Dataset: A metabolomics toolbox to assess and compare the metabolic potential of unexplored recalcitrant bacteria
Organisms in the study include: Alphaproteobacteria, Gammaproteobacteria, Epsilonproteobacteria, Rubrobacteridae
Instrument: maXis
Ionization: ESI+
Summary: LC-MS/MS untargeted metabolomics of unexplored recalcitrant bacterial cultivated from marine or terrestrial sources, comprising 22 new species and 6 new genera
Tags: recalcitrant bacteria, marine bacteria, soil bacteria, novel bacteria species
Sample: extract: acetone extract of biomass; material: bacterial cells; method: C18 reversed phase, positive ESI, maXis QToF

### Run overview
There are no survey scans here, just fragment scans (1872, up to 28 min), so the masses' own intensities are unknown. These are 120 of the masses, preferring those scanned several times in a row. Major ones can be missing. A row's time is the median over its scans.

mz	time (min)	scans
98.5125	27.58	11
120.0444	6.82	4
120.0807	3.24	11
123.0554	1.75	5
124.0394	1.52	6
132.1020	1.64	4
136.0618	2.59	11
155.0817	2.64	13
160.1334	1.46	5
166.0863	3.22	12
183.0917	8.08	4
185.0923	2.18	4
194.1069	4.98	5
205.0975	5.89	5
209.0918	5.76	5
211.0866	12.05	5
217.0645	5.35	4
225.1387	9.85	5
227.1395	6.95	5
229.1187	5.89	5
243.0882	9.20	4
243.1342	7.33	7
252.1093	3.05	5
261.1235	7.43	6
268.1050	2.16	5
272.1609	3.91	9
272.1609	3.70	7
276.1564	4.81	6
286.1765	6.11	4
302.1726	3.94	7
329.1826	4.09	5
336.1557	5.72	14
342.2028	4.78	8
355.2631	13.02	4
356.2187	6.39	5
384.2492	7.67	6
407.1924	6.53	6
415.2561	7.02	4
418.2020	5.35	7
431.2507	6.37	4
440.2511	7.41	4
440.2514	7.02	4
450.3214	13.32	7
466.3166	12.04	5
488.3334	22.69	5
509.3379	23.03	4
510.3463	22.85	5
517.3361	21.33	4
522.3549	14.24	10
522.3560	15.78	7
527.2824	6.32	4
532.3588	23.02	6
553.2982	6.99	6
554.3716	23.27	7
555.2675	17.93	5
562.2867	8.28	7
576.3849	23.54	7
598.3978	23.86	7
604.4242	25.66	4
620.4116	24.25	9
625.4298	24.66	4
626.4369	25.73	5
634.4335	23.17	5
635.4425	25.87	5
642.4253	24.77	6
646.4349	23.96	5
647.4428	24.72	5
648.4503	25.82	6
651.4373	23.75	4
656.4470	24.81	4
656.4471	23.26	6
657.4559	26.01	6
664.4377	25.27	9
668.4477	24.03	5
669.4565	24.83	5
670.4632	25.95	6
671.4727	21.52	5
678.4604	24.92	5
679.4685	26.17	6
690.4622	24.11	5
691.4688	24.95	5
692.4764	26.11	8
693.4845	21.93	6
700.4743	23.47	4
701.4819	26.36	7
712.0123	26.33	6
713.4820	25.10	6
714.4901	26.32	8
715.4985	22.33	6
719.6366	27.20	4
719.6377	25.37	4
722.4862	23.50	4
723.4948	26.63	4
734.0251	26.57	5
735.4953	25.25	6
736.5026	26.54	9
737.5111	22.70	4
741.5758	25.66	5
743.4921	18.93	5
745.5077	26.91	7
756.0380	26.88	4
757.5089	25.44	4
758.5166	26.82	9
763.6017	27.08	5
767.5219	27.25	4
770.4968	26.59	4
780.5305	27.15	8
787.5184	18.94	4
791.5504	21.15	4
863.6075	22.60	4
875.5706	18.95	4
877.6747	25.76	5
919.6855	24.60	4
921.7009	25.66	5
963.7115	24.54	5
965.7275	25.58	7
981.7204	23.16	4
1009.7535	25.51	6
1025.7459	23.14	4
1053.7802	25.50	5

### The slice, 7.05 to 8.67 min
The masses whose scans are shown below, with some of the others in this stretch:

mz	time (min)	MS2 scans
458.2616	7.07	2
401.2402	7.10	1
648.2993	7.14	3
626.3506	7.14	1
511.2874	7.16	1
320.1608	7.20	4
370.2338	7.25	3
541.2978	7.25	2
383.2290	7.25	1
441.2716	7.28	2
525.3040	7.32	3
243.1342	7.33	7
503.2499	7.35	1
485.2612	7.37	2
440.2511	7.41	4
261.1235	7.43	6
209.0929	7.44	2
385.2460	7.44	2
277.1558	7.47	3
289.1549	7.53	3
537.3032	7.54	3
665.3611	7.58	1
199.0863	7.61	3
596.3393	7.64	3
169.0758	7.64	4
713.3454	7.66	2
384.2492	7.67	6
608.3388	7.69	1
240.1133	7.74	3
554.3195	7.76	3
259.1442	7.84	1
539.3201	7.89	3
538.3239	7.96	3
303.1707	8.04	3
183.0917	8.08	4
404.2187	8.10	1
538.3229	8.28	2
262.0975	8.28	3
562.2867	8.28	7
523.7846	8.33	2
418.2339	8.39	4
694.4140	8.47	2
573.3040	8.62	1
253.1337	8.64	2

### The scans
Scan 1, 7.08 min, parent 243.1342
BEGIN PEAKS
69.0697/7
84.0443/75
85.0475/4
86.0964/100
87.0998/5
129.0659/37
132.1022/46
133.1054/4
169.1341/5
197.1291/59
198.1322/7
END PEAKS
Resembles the [M+H]+ spectrum of Pyroglutamylvaline (CC(C)C(NC(=O)C1CCC(=O)N1)C(=O)O, m/z 229.1183); the precursor differs by +CH2. So [M+H]+ of C11H18N2O4. Probably one more CH2 (methylated form or homolog); the site is not known. The formula is firmer than the structure.
Peaks: 197.1291 = C10H17N2O2+ (loss of CH2O2); 169.1341 = C9H17N2O+ (loss of C2H2O3); 132.1022 = C6H14NO2+; 129.0659 = C5H9N2O2+; 86.0964 = C5H12N+; 84.0443 = C4H6NO+; 69.0697 = C5H9+

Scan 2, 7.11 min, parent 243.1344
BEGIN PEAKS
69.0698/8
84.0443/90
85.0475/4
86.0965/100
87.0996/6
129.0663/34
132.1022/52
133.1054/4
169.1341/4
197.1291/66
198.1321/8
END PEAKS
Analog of Pyroglutamylvaline (CC(C)C(NC(=O)C1CCC(=O)N1)C(=O)O); mass difference +14.0157, +CH2. Likely C11H18N2O4, observed as [M+H]+. Probably one more CH2 (methylated form or homolog); the site is not known. The formula is firmer than the structure.
Peaks: 197.1291 = C10H17N2O2+ (loss of CH2O2); 169.1341 = C9H17N2O+ (loss of C2H2O3); 132.1022 = C6H14NO2+; 129.0663 = C5H9N2O2+; 86.0965 = C5H12N+; 84.0443 = C4H6NO+; 69.0698 = C5H9+

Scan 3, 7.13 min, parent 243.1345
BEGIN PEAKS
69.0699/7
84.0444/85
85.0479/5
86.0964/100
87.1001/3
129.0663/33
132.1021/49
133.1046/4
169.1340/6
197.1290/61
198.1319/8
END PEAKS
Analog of Pyroglutamylvaline (CC(C)C(NC(=O)C1CCC(=O)N1)C(=O)O); mass difference +14.0157, +CH2. Likely C11H18N2O4, observed as [M+H]+. Reads as one more CH2 (methylated form or homolog). Treat the relationship as a lead only.
Peaks: 197.1290 = C10H17N2O2+ (loss of CH2O2); 169.1340 = C9H17N2O+ (loss of C2H2O3); 132.1021 = C6H14NO2+; 129.0663 = C5H9N2O2+; 86.0964 = C5H12N+; 84.0444 = C4H6NO+; 69.0699 = C5H9+

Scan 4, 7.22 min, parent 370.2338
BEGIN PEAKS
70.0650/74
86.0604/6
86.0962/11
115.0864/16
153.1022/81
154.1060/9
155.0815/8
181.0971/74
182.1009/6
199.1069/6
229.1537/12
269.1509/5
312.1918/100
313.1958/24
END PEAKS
Likely formula C18H31N3O5 ([M+H]+, ion C18H32N3O5+).
Peaks: 312.1918 = C15H26N3O4+ (loss of C3H6O); 269.1509 = C13H21N2O4+; 229.1537 = C11H21N2O3+; 199.1069 = C9H15N2O3+; 181.0971 = C9H13N2O2+; 155.0815 = C7H11N2O2+; 153.1022 = C8H13N2O+; 115.0864 = C5H11N2O+; 86.0962 = C5H12N+; 86.0604 = C4H8NO+; 70.0650 = C4H8N+

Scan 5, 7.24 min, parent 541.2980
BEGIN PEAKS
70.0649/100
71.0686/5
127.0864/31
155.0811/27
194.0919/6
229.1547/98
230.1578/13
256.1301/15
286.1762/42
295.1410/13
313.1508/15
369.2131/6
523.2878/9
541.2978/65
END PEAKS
Likely formula C24H40N6O8 ([M+H]+, ion C24H41N6O8+).
Peaks: 541.2978 = C24H41N6O8+ (precursor); 523.2878 = C24H39N6O7+ (loss of H2O); 369.2131 = C17H29N4O5+; 313.1508 = C13H21N4O5+; 286.1762 = C13H24N3O4+; 256.1301 = C11H18N3O4+; 229.1547 = C11H21N2O3+; 194.0919 = C9H12N3O2+; 155.0811 = C7H11N2O2+; 127.0864 = C6H11N2O+; 70.0649 = C4H8N+

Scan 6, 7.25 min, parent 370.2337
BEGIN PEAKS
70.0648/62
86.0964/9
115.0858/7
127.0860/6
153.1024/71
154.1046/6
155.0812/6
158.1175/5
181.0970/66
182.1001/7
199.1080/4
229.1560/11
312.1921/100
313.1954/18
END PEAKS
Likely formula C18H31N3O5 ([M+H]+, ion C18H32N3O5+).
Peaks: 312.1921 = C15H26N3O4+ (loss of C3H6O); 229.1560 = C11H21N2O3+; 181.0970 = C9H13N2O2+; 158.1175 = C8H16NO2+; 155.0812 = C7H11N2O2+; 153.1024 = C8H13N2O+; 127.0860 = C6H11N2O+; 115.0858 = C5H11N2O+; 86.0964 = C5H12N+; 70.0648 = C4H8N+

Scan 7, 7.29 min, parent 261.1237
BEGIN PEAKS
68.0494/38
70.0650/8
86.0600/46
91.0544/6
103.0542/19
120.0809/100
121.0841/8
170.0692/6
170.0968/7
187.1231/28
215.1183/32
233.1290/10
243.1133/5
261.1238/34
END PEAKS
The ion is C14H17N2O3+. Class: Carboxylic acids and derivatives.
Peaks: 261.1238 = C14H17N2O3+ (precursor); 243.1133 = C14H15N2O2+ (loss of H2O); 233.1290 = C13H17N2O2+ (loss of CO); 215.1183 = C13H15N2O+ (loss of CH2O2); 187.1231 = C12H15N2+ (loss of C2H2O3); 170.0968 = C12H12N+ (loss of C2H5NO3); 120.0809 = C8H10N+; 103.0542 = C8H7+; 91.0544 = C7H7+; 86.0600 = C4H8NO+; 70.0650 = C4H8N+; 68.0494 = C4H6N+

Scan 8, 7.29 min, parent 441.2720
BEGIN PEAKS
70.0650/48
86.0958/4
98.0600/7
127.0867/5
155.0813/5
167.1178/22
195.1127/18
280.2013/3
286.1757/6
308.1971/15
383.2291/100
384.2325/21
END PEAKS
Small ions: 70.0650 C4H8N+. Formula candidates: C21H37N4O6+ 0.16.

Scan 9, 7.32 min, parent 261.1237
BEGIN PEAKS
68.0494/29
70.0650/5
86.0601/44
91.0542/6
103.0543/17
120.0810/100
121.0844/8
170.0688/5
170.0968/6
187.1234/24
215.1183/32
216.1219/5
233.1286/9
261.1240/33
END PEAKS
The ion is C14H17N2O3+. Class: Carboxylic acids and derivatives.
Peaks: 261.1240 = C14H17N2O3+ (precursor); 233.1286 = C13H17N2O2+ (loss of CO); 215.1183 = C13H15N2O+ (loss of CH2O2); 187.1234 = C12H15N2+ (loss of C2H2O3); 170.0968 = C12H12N+ (loss of C2H5NO3); 120.0810 = C8H10N+; 103.0543 = C8H7+; 91.0542 = C7H7+; 86.0601 = C4H8NO+; 70.0650 = C4H8N+; 68.0494 = C4H6N+

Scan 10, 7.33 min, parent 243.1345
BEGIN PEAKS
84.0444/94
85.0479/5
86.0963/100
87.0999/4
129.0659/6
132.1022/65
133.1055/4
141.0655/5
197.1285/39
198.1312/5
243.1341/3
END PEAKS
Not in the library, but it fragments like Pyroglutamylvaline (CC(C)C(NC(=O)C1CCC(=O)N1)C(=O)O) offset by +14.0157 = +CH2. So [M+H]+ of C11H18N2O4. Reads as one more CH2 (methylated form or homolog). The scaffold is a hypothesis.
Peaks: 243.1341 = C11H19N2O4+ (precursor); 197.1285 = C10H17N2O2+ (loss of CH2O2); 132.1022 = C6H14NO2+; 129.0659 = C5H9N2O2+; 86.0963 = C5H12N+; 84.0444 = C4H6NO+

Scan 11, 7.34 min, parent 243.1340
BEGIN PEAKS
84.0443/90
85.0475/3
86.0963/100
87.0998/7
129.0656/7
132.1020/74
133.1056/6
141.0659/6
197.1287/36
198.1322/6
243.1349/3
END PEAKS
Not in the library, but it fragments like Pyroglutamylvaline (CC(C)C(NC(=O)C1CCC(=O)N1)C(=O)O) offset by +14.0157 = +CH2. Ion C11H19N2O4+, neutral C11H18N2O4. Probably one more CH2 (methylated form or homolog); the site is not known. The formula is firmer than the structure.
Peaks: 243.1349 = C11H19N2O4+ (precursor); 197.1287 = C10H17N2O2+ (loss of CH2O2); 132.1020 = C6H14NO2+; 129.0656 = C5H9N2O2+; 86.0963 = C5H12N+; 84.0443 = C4H6NO+

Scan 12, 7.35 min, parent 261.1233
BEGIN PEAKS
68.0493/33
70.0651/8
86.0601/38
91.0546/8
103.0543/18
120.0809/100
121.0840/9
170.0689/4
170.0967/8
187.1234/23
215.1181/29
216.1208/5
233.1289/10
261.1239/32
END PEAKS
The ion is C14H17N2O3+.
Peaks: 261.1239 = C14H17N2O3+ (precursor); 233.1289 = C13H17N2O2+ (loss of CO); 215.1181 = C13H15N2O+ (loss of CH2O2); 187.1234 = C12H15N2+ (loss of C2H2O3); 170.0967 = C12H12N+ (loss of C2H5NO3); 120.0809 = C8H10N+; 103.0543 = C8H7+; 91.0546 = C7H7+; 86.0601 = C4H8NO+; 70.0651 = C4H8N+; 68.0493 = C4H6N+

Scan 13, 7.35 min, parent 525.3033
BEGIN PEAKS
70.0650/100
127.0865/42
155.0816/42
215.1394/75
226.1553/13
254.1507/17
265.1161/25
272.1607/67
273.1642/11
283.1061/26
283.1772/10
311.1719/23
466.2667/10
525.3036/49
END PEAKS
Tentative composition C24H41N6O7+.
Peaks: 525.3036 = C24H41N6O7+ (precursor); 466.2667 = C22H36N5O6+ (loss of C2H5NO); 311.1719 = C14H23N4O4+; 272.1607 = C12H22N3O4+; 254.1507 = C12H20N3O3+; 226.1553 = C11H20N3O2+; 215.1394 = C10H19N2O3+; 155.0816 = C7H11N2O2+; 127.0865 = C6H11N2O+; 70.0650 = C4H8N+

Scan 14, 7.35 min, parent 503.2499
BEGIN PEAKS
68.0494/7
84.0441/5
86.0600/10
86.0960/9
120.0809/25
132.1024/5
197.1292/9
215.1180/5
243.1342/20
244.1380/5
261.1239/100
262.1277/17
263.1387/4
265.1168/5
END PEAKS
Small ions: 120.0809 C8H10N+, 86.0960 C5H12N+, 86.0600 C4H8NO+, 84.0441 C4H6NO+, 68.0494 C4H6N+.

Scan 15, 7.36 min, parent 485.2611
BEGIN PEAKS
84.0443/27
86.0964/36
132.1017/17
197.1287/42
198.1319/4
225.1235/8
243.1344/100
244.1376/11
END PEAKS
This mass peaks at the same time as that of scan 1, and together they fit one molecule, C11H18N2O4, as [M+H]+ there and [2M+H]+ here. That would make the ion C22H37N4O8+.
Peaks: 243.1344 = C11H19N2O4+; 225.1235 = C11H17N2O3+; 197.1287 = C10H17N2O2+; 132.1017 = C6H14NO2+; 86.0964 = C5H12N+; 84.0443 = C4H6NO+

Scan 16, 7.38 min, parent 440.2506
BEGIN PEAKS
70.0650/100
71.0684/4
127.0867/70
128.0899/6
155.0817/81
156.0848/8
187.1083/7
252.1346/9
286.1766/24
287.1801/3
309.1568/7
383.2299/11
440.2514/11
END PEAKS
Likely formula C20H33N5O6 ([M+H]+, ion C20H34N5O6+).
Structure candidates for C20H33N5O6 [M+H]+, most likely first: CCC(C)C(NC(=O)C1CCCN1C(=O)C1CCCN1C(=O)CN)C(=O)NCC(=O)O (in silico): 8%; CC(C)CC(NC(=O)C1CCCN1C(=O)C1CCCN1C(=O)CN)C(=O)NCC(=O)O (in silico): 4%; none of these: 88%
Peaks: 440.2514 = C20H34N5O6+ (precursor); 383.2299 = C18H31N4O5+ (loss of C2H3NO); 309.1568 = C14H21N4O4+; 286.1766 = C13H24N3O4+; 252.1346 = C12H18N3O3+; 187.1083 = C8H15N2O3+; 155.0817 = C7H11N2O2+; 127.0867 = C6H11N2O+; 70.0650 = C4H8N+

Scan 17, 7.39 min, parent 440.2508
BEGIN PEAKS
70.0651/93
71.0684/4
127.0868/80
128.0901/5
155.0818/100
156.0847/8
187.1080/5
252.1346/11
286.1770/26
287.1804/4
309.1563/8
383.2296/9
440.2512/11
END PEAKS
Likely formula C20H33N5O6 ([M+H]+, ion C20H34N5O6+). Class: Polypeptides.
Structure candidates for C20H33N5O6 [M+H]+, most likely first: CCC(C)C(NC(=O)C1CCCN1C(=O)C1CCCN1C(=O)CN)C(=O)NCC(=O)O (in silico): 8%; CC(C)CC(NC(=O)C1CCCN1C(=O)C1CCCN1C(=O)CN)C(=O)NCC(=O)O (in silico): 4%; none of these: 88%
Peaks: 440.2512 = C20H34N5O6+ (precursor); 383.2296 = C18H31N4O5+ (loss of C2H3NO); 309.1563 = C14H21N4O4+; 286.1770 = C13H24N3O4+; 252.1346 = C12H18N3O3+; 187.1080 = C8H15N2O3+; 155.0818 = C7H11N2O2+; 127.0868 = C6H11N2O+; 70.0651 = C4H8N+

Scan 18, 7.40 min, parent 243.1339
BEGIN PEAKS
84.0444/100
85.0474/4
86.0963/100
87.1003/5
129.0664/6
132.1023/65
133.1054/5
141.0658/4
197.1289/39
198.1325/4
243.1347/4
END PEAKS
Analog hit: Pyroglutamylvaline | CC(C)C(NC(=O)C1CCC(=O)N1)C(=O)O | [M+H]+ | delta +14.0157 | +CH2. Likely C11H18N2O4, observed as [M+H]+. Probably one more CH2 (methylated form or homolog); the site is not known. The formula is firmer than the structure.
Peaks: 243.1347 = C11H19N2O4+ (precursor); 197.1289 = C10H17N2O2+ (loss of CH2O2); 132.1023 = C6H14NO2+; 129.0664 = C5H9N2O2+; 86.0963 = C5H12N+; 84.0444 = C4H6NO+

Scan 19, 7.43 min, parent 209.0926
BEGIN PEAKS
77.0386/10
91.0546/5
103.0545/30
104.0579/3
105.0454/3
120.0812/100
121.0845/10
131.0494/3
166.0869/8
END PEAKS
Tentatively N-carbamoylphenylalanine, NC(=O)NC(Cc1ccccc1)C(=O)O (C10H12N2O3, [M+H]+).
Structure candidates for C10H12N2O3 [M+H]+, most likely first: N-carbamoylphenylalanine, NC(=O)NC(Cc1ccccc1)C(=O)O: 64%; none of these: 36%
Peaks: 166.0869 = C9H12NO2+ (loss of HNCO); 120.0812 = C8H10N+ (loss of C2H3NO3); 103.0545 = C8H7+; 91.0546 = C7H7+; 77.0386 = C6H5+

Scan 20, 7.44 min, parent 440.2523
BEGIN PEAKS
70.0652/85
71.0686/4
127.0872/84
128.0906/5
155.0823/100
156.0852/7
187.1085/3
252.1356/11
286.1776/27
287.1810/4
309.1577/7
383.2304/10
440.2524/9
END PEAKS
Likely formula C20H33N5O6 ([M+H]+, ion C20H34N5O6+).
Structure candidates for C20H33N5O6 [M+H]+, most likely first: CCC(C)C(NC(=O)C1CCCN1C(=O)C1CCCN1C(=O)CN)C(=O)NCC(=O)O (in silico): 8%; CC(C)CC(NC(=O)C1CCCN1C(=O)C1CCCN1C(=O)CN)C(=O)NCC(=O)O (in silico): 4%; none of these: 88%
Peaks: 440.2524 = C20H34N5O6+ (precursor); 383.2304 = C18H31N4O5+ (loss of C2H3NO); 155.0823 = C7H11N2O2+; 127.0872 = C6H11N2O+; 70.0652 = C4H8N+

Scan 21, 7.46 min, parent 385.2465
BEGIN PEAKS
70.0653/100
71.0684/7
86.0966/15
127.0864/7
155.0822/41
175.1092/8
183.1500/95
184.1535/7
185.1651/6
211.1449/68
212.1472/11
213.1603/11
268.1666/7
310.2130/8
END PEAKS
Likely formula C18H32N4O5 ([M+H]+, ion C18H33N4O5+).
Structure candidates for C18H32N4O5 [M+H]+, most likely first: CCC(C)C(NC(=O)C1CCCN1)C(=O)NC(C(=O)NCC(=O)O)C(C)C (in silico): 14%; CC(C)CC(NC(=O)C1CCCN1)C(=O)NC(C(=O)NCC(=O)O)C(C)C (in silico): 7%; none of these: 79%
Peaks: 310.2130 = C16H28N3O3+ (loss of C2H5NO2); 268.1666 = C13H22N3O3+; 213.1603 = C11H21N2O2+; 211.1449 = C11H19N2O2+; 185.1651 = C10H21N2O+; 183.1500 = C10H19N2O+; 175.1092 = C7H15N2O3+; 155.0822 = C7H11N2O2+; 127.0864 = C6H11N2O+; 86.0966 = C5H12N+; 70.0653 = C4H8N+

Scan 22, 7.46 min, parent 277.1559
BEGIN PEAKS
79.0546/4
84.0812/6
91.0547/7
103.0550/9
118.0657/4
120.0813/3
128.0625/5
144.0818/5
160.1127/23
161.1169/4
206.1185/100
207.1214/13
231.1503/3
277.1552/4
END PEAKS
Likely formula C15H20N2O3 ([M+H]+, ion C15H21N2O3+).
Structure candidates for C15H20N2O3 [M+H]+, most likely first: CC1NC(C)(C)N(C(Cc2ccccc2)C(=O)O)C1=O: 6%; CC(N)C(=O)N1CCC(C(=O)O)(c2ccccc2)CC1: 4%; none of these: 90%
Peaks: 277.1552 = C15H21N2O3+ (precursor); 206.1185 = C12H16NO2+ (loss of C3H5NO); 160.1127 = C11H14N+; 144.0818 = C10H10N+; 118.0657 = C8H8N+; 103.0550 = C8H7+; 91.0547 = C7H7+; 84.0812 = C5H10N+; 79.0546 = C6H7+

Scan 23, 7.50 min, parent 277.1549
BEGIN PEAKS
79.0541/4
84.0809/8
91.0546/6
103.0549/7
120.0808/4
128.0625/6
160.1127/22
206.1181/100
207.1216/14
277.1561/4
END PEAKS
Likely formula C15H20N2O3 ([M+H]+, ion C15H21N2O3+).
Structure candidates for C15H20N2O3 [M+H]+, most likely first: CC1NC(C)(C)N(C(Cc2ccccc2)C(=O)O)C1=O: 6%; CC(N)C(=O)N1CCC(C(=O)O)(c2ccccc2)CC1: 4%; none of these: 90%
Peaks: 277.1561 = C15H21N2O3+ (precursor); 206.1181 = C12H16NO2+ (loss of C3H5NO); 160.1127 = C11H14N+; 103.0549 = C8H7+; 91.0546 = C7H7+; 84.0809 = C5H10N+

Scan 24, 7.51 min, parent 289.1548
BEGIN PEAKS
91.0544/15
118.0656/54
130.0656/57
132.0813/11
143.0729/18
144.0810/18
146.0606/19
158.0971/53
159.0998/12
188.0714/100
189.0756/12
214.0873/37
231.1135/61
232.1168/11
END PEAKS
Level 3: C16H20N2O3 | [M+H]+ | CC(=O)CC(C)NC(Cc1c[nH]c2ccccc12)C(=O)O or isomer.
Peaks: 231.1135 = C13H15N2O2+ (loss of C3H6O); 214.0873 = C13H12NO2+ (loss of C3H9NO); 188.0714 = C11H10NO2+; 158.0971 = C11H12N+; 146.0606 = C9H8NO+; 144.0810 = C10H10N+; 132.0813 = C9H10N+; 130.0656 = C9H8N+; 118.0656 = C8H8N+

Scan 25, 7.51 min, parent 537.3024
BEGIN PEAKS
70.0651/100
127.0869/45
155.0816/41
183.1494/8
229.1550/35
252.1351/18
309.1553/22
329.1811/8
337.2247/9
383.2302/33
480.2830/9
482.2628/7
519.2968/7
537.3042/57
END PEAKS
Likely formula C25H40N6O7 ([M+H]+, ion C25H41N6O7+).
Peaks: 537.3042 = C25H41N6O7+ (precursor); 519.2968 = C25H39N6O6+ (loss of H2O); 482.2628 = C22H36N5O7+ (loss of C3H5N); 480.2830 = C23H38N5O6+ (loss of C2H3NO); 329.1811 = C14H25N4O5+; 309.1553 = C14H21N4O4+; 252.1351 = C12H18N3O3+; 229.1550 = C11H21N2O3+; 183.1494 = C10H19N2O+; 155.0816 = C7H11N2O2+; 127.0869 = C6H11N2O+; 70.0651 = C4H8N+

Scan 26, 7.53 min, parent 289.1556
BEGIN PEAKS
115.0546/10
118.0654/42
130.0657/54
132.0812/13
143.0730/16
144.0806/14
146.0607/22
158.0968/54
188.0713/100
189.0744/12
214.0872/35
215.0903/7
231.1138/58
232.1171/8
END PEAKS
Level 3: C16H20N2O3 | [M+H]+ | CC(=O)CC(C)NC(Cc1c[nH]c2ccccc12)C(=O)O or isomer.
Peaks: 231.1138 = C13H15N2O2+ (loss of C3H6O); 214.0872 = C13H12NO2+ (loss of C3H9NO); 188.0713 = C11H10NO2+; 158.0968 = C11H12N+; 146.0607 = C9H8NO+; 144.0806 = C10H10N+; 132.0812 = C9H10N+; 130.0657 = C9H8N+; 118.0654 = C8H8N+

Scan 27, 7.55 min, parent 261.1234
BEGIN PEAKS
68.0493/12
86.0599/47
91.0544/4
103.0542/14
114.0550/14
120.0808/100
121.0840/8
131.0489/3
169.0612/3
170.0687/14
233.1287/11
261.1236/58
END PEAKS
Likely cyclo(Phe-4-Hyp), O=C1C(Cc2ccccc2)N=C(O)C2CC(O)CN12 (C14H16N2O3, [M+H]+). Class: Carboxylic acids and derivatives.
Structure candidates for C14H16N2O3 [M+H]+, most likely first: cyclo(Phe-4-Hyp), O=C1C(Cc2ccccc2)N=C(O)C2CC(O)CN12: 71%; cyclo(-L-Phe-D-6-Hyp), O=C1C(Cc2ccccc2)N=C(O)C2(O)CCCN12: 10%; none of these: 19%
Peaks: 261.1236 = C14H17N2O3+ (precursor); 233.1287 = C13H17N2O2+ (loss of CO); 120.0808 = C8H10N+ phenylalanine immonium; 114.0550 = C5H8NO2+; 103.0542 = C8H7+; 86.0599 = C4H8NO+; 68.0493 = C4H6N+

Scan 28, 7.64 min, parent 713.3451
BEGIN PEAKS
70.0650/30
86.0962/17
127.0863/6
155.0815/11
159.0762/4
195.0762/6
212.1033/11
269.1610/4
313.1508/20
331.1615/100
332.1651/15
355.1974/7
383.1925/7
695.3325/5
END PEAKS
Small ions: 86.0962 C5H12N+, 70.0650 C4H8N+. Formula candidates: C41H49N2O9+ 0.13.

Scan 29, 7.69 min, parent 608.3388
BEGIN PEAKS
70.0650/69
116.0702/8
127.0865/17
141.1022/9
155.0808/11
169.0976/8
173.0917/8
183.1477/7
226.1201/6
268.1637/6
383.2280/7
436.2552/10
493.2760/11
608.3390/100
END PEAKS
Small ions: 116.0702 C5H10NO2+, 70.0650 C4H8N+.

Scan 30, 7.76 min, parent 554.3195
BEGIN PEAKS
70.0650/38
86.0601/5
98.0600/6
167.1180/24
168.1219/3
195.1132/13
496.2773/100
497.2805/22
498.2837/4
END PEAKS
Small ions: 86.0601 C4H8NO+, 70.0650 C4H8N+.

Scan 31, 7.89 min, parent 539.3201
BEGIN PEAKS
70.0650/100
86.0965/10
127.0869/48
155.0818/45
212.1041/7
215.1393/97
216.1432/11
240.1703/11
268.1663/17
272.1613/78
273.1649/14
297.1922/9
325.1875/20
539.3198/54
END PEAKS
[M+H]+ of C25H42N6O7; a weak lead is CCC(C)C(NC(=O)C1CCCN1C(=O)CN)C(=O)NCC(=O)N1CCCC1C(=O)NC(C(=O)O)C(C)C or something close to it. Class: Polypeptides.
Structure candidates for C25H42N6O7 [M+H]+, most likely first: CCC(C)C(NC(=O)C1CCCN1C(=O)CN)C(=O)NCC(=O)N1CCCC1C(=O)NC(C(=O)O)C(C)C: 33%; CC(C)CC(NC(=O)C1CCCN1C(=O)CN)C(=O)NCC(=O)N1CCCC1C(=O)NC(C(=O)O)C(C)C (in silico): 5%; none of these: 62%
Peaks: 539.3198 = C25H43N6O7+ (precursor); 325.1875 = C15H25N4O4+; 272.1613 = C12H22N3O4+; 268.1663 = C13H22N3O3+; 240.1703 = C12H22N3O2+; 215.1393 = C10H19N2O3+; 155.0818 = C7H11N2O2+; 127.0869 = C6H11N2O+; 86.0965 = C5H12N+; 70.0650 = C4H8N+

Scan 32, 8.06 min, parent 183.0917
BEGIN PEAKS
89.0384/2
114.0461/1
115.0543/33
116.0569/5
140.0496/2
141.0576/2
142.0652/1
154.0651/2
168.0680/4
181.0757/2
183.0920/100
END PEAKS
Likely Harman, Cc1nccc2c1[nH]c1ccccc12 (C12H10N2, [M+H]+).
Structure candidates for C12H10N2 [M+H]+, most likely first: Harman, Cc1nccc2c1[nH]c1ccccc12: 81%; none of these: 19%
Peaks: 183.0920 = C12H11N2+ (precursor); 154.0651 = C11H8N+ (loss of CH3N); 140.0496 = C10H6N+ (loss of C2H5N); 115.0543 = C9H7+ (loss of C3H4N2); 89.0384 = C7H5+ (loss of C5H6N2)

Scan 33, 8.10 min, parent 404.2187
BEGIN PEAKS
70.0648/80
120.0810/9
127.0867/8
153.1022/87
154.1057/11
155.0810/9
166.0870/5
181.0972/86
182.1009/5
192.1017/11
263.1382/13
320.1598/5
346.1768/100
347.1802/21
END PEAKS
Small ions: 120.0810 C8H10N+, 70.0648 C4H8N+. Formula candidates: C21H30N3O5+ 0.31.

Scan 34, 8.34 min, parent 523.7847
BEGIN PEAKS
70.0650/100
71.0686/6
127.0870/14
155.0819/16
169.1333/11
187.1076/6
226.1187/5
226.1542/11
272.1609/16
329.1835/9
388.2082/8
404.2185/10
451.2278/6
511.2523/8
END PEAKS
Small ions: 70.0650 C4H8N+.

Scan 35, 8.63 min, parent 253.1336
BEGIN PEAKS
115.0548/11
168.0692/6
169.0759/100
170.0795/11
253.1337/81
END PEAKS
Likely formula C16H16N2O ([M+H]+, ion C16H17N2O+).
Peaks: 253.1337 = C16H17N2O+ (precursor); 169.0759 = C11H9N2+ (loss of C5H8O); 115.0548 = C9H7+

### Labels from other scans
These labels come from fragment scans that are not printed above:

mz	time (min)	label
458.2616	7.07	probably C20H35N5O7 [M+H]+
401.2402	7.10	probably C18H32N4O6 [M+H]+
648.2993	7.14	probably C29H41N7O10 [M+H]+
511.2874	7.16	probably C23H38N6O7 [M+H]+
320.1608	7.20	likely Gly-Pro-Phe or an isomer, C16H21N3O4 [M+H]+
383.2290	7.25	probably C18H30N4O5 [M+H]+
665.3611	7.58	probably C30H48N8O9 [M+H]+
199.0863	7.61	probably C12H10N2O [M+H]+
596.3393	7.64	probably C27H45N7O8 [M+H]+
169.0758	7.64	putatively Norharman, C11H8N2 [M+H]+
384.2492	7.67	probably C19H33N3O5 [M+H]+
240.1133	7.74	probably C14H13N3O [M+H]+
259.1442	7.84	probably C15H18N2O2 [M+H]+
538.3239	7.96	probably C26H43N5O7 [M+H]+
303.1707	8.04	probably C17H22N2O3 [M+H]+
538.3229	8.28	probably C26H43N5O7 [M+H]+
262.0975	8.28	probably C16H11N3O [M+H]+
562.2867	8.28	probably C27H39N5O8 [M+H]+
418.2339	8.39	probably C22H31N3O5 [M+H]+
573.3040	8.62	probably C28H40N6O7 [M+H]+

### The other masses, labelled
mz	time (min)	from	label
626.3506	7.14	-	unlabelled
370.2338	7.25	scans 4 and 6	probably C18H31N3O5 [M+H]+
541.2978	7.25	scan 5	probably C24H40N6O8 [M+H]+
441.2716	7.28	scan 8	unlabelled
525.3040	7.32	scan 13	tentatively C24H41N6O7+
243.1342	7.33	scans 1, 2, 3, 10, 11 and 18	probably C11H18N2O4 [M+H]+
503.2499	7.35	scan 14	unlabelled
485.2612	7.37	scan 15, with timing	probably [2M+H]+ of the molecule that gives 243.1342 (C11H18N2O4)
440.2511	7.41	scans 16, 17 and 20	probably C20H33N5O6 [M+H]+
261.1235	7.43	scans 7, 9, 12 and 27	likely cyclo(Phe-4-Hyp), C14H16N2O3 [M+H]+
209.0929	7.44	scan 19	tentatively N-carbamoylphenylalanine, C10H12N2O3 [M+H]+
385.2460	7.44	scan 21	probably C18H32N4O5 [M+H]+
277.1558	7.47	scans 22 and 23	probably C15H20N2O3 [M+H]+
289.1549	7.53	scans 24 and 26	tentatively CC(=O)CC(C)NC(Cc1c[nH]c2ccccc12)C(=O)O or an isomer, C16H20N2O3 [M+H]+
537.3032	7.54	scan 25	probably C25H40N6O7 [M+H]+
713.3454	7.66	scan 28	unlabelled
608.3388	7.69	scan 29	unlabelled
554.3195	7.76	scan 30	unlabelled
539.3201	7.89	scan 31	tentatively CCC(C)C(NC(=O)C1CCCN1C(=O)CN)C(=O)NCC(=O)N1CCCC1C(=O)NC(C(=O)O)C(C)C or an isomer, C25H42N6O7 [M+H]+
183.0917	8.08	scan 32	likely Harman, C12H10N2 [M+H]+
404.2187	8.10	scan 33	unlabelled
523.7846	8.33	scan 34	unlabelled
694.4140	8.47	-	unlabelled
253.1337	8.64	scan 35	probably C16H16N2O [M+H]+

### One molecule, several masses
- At 7.33 min, 2 masses probably come from one molecule, C11H18N2O4: 243.1342 [M+H]+ and 485.2612 [2M+H]+.